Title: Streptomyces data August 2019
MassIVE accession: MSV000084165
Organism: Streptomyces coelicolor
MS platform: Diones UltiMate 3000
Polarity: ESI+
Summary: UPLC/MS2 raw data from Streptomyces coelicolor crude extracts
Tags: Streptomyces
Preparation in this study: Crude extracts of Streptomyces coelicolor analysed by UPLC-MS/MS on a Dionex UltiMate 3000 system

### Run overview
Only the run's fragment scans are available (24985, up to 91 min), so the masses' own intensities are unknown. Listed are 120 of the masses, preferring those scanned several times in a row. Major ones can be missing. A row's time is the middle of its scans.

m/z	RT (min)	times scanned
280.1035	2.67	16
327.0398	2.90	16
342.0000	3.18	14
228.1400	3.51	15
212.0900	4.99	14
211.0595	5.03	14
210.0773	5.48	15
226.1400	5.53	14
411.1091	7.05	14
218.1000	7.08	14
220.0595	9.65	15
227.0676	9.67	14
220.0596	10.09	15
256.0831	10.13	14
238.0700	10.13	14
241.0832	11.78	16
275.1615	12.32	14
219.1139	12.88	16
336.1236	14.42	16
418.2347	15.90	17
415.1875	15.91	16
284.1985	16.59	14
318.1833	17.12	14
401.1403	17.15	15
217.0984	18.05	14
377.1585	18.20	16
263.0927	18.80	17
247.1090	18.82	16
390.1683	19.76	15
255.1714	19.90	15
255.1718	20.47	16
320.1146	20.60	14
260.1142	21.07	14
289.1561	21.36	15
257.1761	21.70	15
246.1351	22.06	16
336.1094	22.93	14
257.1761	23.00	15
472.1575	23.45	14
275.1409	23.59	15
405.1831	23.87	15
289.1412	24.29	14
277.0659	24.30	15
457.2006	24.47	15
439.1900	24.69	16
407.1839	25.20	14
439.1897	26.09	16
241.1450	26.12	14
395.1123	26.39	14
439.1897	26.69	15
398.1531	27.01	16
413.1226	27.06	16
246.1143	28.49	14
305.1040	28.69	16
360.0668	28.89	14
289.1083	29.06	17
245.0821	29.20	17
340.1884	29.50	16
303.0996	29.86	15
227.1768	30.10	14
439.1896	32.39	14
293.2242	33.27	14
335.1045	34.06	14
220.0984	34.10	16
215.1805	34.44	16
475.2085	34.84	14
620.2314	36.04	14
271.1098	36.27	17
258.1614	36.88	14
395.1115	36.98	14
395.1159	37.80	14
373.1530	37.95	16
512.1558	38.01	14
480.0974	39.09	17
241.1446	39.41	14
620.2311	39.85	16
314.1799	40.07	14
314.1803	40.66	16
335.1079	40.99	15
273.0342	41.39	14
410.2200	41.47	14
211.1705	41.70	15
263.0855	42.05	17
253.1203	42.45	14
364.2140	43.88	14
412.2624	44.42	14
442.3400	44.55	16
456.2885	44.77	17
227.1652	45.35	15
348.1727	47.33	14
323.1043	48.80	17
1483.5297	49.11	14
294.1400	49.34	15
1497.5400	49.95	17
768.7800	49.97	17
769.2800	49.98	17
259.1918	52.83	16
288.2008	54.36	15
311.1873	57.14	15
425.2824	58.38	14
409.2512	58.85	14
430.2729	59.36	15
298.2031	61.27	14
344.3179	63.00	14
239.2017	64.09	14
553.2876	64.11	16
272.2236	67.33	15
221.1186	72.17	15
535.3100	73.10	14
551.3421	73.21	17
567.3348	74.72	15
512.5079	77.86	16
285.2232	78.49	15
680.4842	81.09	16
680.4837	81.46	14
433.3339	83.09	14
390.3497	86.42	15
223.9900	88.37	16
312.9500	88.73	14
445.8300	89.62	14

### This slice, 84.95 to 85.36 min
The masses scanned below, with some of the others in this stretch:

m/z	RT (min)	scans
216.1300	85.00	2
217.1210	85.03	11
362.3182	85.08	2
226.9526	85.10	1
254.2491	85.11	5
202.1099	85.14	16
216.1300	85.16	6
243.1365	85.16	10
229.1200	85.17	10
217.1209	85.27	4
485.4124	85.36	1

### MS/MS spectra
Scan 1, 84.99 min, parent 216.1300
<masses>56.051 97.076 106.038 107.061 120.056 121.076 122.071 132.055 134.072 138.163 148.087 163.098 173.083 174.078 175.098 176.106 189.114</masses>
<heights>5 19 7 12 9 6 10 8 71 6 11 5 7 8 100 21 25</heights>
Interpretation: Small ions: 97.076 C5H9N2+.

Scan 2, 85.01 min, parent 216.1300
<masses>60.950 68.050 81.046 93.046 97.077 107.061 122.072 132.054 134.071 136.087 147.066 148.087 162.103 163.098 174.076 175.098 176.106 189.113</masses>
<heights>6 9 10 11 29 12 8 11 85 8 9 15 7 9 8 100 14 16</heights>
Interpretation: Small ions: 97.077 C5H9N2+, 81.046 C4H5N2+.

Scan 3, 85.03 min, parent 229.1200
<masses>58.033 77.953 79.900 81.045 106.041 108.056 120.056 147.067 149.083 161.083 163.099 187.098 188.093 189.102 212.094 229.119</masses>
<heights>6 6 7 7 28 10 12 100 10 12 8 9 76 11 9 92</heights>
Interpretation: Ion formula probably C11H13N6+.
Peaks:
- m/z 81.045 C4H5N2+
- m/z 106.041 C5H4N3+
- m/z 108.056 C5H6N3+
- m/z 120.056 C6H6N3+
- m/z 147.067 C7H7N4+ loss of C4H6N2
- m/z 149.083 C7H9N4+ loss of C4H4N2
- m/z 161.083 C8H9N4+ loss of C3H4N2
- m/z 163.099 C8H11N4+ loss of C3H2N2
- m/z 187.098 C10H11N4+ loss of CH2N2
- m/z 188.093 C9H10N5+ loss of C2H3N
- m/z 189.102 C9H11N5+•
- m/z 212.094 C11H10N5+ loss of NH3
- m/z 229.119 C11H13N6+ (precursor)

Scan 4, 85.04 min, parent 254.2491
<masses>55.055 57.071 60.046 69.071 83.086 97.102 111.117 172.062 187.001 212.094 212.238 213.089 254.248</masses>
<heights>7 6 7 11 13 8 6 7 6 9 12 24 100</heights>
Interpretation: The ion is C16H32NO+.
Chance of each structure:
- N-[(Z)-tetradec-9-enyl]acetamide, CCCCC=CCCCCCCCCNC(C)=O as [M+H]+ 17%
- N-(3-hydroxytetradecan-2-yl)acetamide, CCCCCCCCCCCC(O)C(C)NC(C)=O as [M+H-H2O]+ 11%
- not listed 72%
Peaks:
- m/z 55.055 C4H7+
- m/z 57.071 C4H9+
- m/z 69.071 C5H9+
- m/z 83.086 C6H11+
- m/z 97.102 C7H13+
- m/z 111.117 C8H15+
- m/z 212.238 C14H30N+ loss of C2H2O
- m/z 254.248 C16H32NO+ (precursor)

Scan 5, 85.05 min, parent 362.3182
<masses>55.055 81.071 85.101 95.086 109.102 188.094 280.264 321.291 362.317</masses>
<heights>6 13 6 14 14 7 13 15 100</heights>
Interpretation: Ion formula probably C22H40N3O+.
Peaks:
- m/z 55.055 C4H7+
- m/z 81.071 C6H9+
- m/z 85.101 C6H13+
- m/z 95.086 C7H11+
- m/z 109.102 C8H13+
- m/z 280.264 C18H34NO+ loss of C4H6N2
- m/z 321.291 C20H37N2O+ loss of C2H3N
- m/z 362.317 C22H40N3O+ (precursor)

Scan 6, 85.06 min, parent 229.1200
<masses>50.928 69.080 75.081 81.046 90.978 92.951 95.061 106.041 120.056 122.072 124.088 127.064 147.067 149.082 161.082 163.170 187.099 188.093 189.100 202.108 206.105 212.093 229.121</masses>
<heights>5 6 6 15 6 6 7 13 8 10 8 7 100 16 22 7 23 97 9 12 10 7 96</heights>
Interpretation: Ion formula probably C11H13N6+.
Peaks:
- m/z 81.046 C4H5N2+
- m/z 95.061 C5H7N2+
- m/z 106.041 C5H4N3+
- m/z 120.056 C6H6N3+
- m/z 122.072 C6H8N3+
- m/z 124.088 C6H10N3+
- m/z 147.067 C7H7N4+ loss of C4H6N2
- m/z 149.082 C7H9N4+ loss of C4H4N2
- m/z 161.082 C8H9N4+ loss of C3H4N2
- m/z 187.099 C10H11N4+ loss of CH2N2
- m/z 188.093 C9H10N5+ loss of C2H3N
- m/z 202.108 C10H12N5+ loss of HCN
- m/z 212.093 C11H10N5+ loss of NH3
- m/z 229.121 C11H13N6+ (precursor)

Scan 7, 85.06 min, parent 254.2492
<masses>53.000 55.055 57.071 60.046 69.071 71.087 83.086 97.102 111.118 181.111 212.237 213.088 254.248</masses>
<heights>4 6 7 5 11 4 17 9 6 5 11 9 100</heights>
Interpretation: Likely formula C16H31NO ([M+H]+, ion C16H32NO+).
Peaks:
- m/z 55.055 C4H7+
- m/z 69.071 C5H9+
- m/z 71.087 C5H11+
- m/z 83.086 C6H11+
- m/z 97.102 C7H13+
- m/z 111.118 C8H15+
- m/z 212.237 C14H30N+ loss of C2H2O
- m/z 254.248 C16H32NO+ (precursor)

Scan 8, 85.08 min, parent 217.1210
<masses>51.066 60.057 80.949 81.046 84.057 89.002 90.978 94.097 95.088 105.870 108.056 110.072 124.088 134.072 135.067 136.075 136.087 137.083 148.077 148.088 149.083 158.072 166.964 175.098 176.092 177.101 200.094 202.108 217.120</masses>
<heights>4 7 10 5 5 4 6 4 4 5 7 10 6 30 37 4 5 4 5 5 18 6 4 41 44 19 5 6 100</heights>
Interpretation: The ion is C10H13N6+.
Peaks:
- m/z 81.046 C4H5N2+
- m/z 84.057 C3H6N3+
- m/z 108.056 C5H6N3+
- m/z 110.072 C5H8N3+
- m/z 124.088 C6H10N3+ loss of C4H3N3
- m/z 134.072 C7H8N3+ loss of C3H5N3
- m/z 135.067 C6H7N4+ loss of C4H6N2
- m/z 136.087 C7H10N3+ loss of C3H3N3
- m/z 137.083 C6H9N4+ loss of C4H4N2
- m/z 148.088 C8H10N3+ loss of C2H3N3
- m/z 149.083 C7H9N4+ loss of C3H4N2
- m/z 158.072 C9H8N3+ loss of CH5N3
- m/z 175.098 C9H11N4+ loss of CH2N2
- m/z 177.101 C8H11N5+•
- m/z 200.094 C10H10N5+ loss of NH3
- m/z 217.120 C10H13N6+ (precursor)

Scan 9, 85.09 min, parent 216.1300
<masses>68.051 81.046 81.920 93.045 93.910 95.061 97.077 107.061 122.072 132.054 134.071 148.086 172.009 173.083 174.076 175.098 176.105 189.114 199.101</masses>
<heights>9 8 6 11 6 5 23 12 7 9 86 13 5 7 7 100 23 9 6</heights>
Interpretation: Small ions: 97.077 C5H9N2+, 95.061 C5H7N2+, 81.046 C4H5N2+.

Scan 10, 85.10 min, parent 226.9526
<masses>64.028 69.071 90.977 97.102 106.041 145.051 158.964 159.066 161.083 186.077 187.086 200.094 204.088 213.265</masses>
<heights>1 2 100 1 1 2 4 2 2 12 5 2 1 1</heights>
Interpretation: Reads as salt cluster ion.

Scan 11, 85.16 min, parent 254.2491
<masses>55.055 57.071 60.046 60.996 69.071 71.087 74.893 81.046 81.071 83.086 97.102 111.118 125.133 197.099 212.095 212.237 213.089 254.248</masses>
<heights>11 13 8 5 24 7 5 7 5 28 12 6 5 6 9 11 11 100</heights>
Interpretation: Likely formula C16H31NO ([M+H]+, ion C16H32NO+).
Peaks:
- m/z 57.071 C4H9+
- m/z 69.071 C5H9+
- m/z 71.087 C5H11+
- m/z 81.071 C6H9+
- m/z 83.086 C6H11+
- m/z 97.102 C7H13+
- m/z 111.118 C8H15+
- m/z 125.133 C9H17+
- m/z 212.237 C14H30N+ loss of C2H2O
- m/z 254.248 C16H32NO+ (precursor)

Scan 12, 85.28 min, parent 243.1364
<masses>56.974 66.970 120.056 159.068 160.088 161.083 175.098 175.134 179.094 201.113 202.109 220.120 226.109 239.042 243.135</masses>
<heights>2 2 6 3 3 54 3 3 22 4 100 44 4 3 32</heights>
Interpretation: The ion is C12H15N6+. Another ion of the same compound would help confirm this.
Peaks:
- m/z 120.056 C6H6N3+
- m/z 161.083 C8H9N4+ loss of C4H6N2
- m/z 202.109 C10H12N5+ loss of C2H3N
- m/z 243.135 C12H15N6+ (precursor)

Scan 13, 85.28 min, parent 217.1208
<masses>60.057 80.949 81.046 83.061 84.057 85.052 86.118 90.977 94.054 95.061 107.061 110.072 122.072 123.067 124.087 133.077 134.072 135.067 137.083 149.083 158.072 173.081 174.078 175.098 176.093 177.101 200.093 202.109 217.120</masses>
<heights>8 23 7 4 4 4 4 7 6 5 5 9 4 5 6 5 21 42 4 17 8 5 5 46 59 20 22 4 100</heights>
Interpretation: The ion is C10H13N6+.
Peaks:
- m/z 81.046 C4H5N2+
- m/z 83.061 C4H7N2+
- m/z 84.057 C3H6N3+
- m/z 94.054 C5H6N2+•
- m/z 95.061 C5H7N2+
- m/z 107.061 C6H7N2+
- m/z 110.072 C5H8N3+
- m/z 122.072 C6H8N3+ loss of C4H5N3
- m/z 123.067 C5H7N4+ loss of C5H6N2
- m/z 124.087 C6H10N3+ loss of C4H3N3
- m/z 133.077 C8H9N2+ loss of C2H4N4
- m/z 134.072 C7H8N3+ loss of C3H5N3
- m/z 135.067 C6H7N4+ loss of C4H6N2
- m/z 137.083 C6H9N4+ loss of C4H4N2
- m/z 149.083 C7H9N4+ loss of C3H4N2
- m/z 158.072 C9H8N3+ loss of CH5N3
- m/z 174.078 C8H8N5+ loss of C2H5N
- m/z 175.098 C9H11N4+ loss of CH2N2
- m/z 176.093 C8H10N5+ loss of C2H3N
- m/z 177.101 C8H11N5+•
- m/z 200.093 C10H10N5+ loss of NH3
- m/z 217.120 C10H13N6+ (precursor)

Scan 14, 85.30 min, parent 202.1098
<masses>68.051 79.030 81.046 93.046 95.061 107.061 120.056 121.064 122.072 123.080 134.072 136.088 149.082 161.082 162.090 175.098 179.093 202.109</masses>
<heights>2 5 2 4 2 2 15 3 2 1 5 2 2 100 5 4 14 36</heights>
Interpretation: The ion is C10H12N5+.
Peaks:
- m/z 79.030 C4H3N2+
- m/z 120.056 C6H6N3+ loss of C4H6N2
- m/z 134.072 C7H8N3+ loss of C3H4N2
- m/z 161.082 C8H9N4+ loss of C2H3N
- m/z 202.109 C10H12N5+ (precursor)

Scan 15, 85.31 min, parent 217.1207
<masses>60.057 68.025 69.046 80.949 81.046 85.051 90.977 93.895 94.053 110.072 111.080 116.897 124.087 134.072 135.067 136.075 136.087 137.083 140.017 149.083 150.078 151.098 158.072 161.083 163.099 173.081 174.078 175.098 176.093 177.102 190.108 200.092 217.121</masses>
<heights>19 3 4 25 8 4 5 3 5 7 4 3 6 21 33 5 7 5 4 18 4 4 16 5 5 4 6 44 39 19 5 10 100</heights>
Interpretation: The ion is C10H13N6+.
Peaks:
- m/z 69.046 C3H5N2+
- m/z 81.046 C4H5N2+
- m/z 94.053 C5H6N2+•
- m/z 110.072 C5H8N3+
- m/z 124.087 C6H10N3+ loss of C4H3N3
- m/z 134.072 C7H8N3+ loss of C3H5N3
- m/z 135.067 C6H7N4+ loss of C4H6N2
- m/z 136.087 C7H10N3+ loss of C3H3N3
- m/z 137.083 C6H9N4+ loss of C4H4N2
- m/z 149.083 C7H9N4+ loss of C3H4N2
- m/z 150.078 C6H8N5+ loss of C4H5N
- m/z 151.098 C7H11N4+ loss of C3H2N2
- m/z 158.072 C9H8N3+ loss of CH5N3
- m/z 161.083 C8H9N4+ loss of C2H4N2
- m/z 163.099 C8H11N4+ loss of C2H2N2
- m/z 174.078 C8H8N5+ loss of C2H5N
- m/z 175.098 C9H11N4+ loss of CH2N2
- m/z 176.093 C8H10N5+ loss of C2H3N
- m/z 177.102 C8H11N5+•
- m/z 217.121 C10H13N6+ (precursor)

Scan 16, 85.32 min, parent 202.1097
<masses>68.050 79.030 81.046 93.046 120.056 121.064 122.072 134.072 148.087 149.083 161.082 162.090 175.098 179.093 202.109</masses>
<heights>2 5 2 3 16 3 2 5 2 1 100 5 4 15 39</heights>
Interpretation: The ion is C10H12N5+.
Peaks:
- m/z 79.030 C4H3N2+
- m/z 120.056 C6H6N3+ loss of C4H6N2
- m/z 134.072 C7H8N3+ loss of C3H4N2
- m/z 161.082 C8H9N4+ loss of C2H3N
- m/z 202.109 C10H12N5+ (precursor)

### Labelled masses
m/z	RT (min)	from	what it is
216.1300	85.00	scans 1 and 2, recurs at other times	unknown (perhaps background, or a peak's tail)
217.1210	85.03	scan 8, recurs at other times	C10H13N6+ (perhaps background, or a peak's tail)
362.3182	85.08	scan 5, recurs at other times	tentatively C22H40N3O+ (perhaps background, or a peak's tail)
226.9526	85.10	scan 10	probably a salt cluster ion
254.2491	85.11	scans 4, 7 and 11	probably C16H31NO [M+H]+
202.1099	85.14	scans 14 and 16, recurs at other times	C10H12N5+ (perhaps background, or a peak's tail)
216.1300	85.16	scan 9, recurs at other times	unknown (perhaps background, or a peak's tail)
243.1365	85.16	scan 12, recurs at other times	probably C12H15N6+ (perhaps background, or a peak's tail)
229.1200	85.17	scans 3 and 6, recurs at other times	tentatively C11H13N6+ (perhaps background, or a peak's tail)
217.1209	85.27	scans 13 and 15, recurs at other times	C10H13N6+ (perhaps background, or a peak's tail)
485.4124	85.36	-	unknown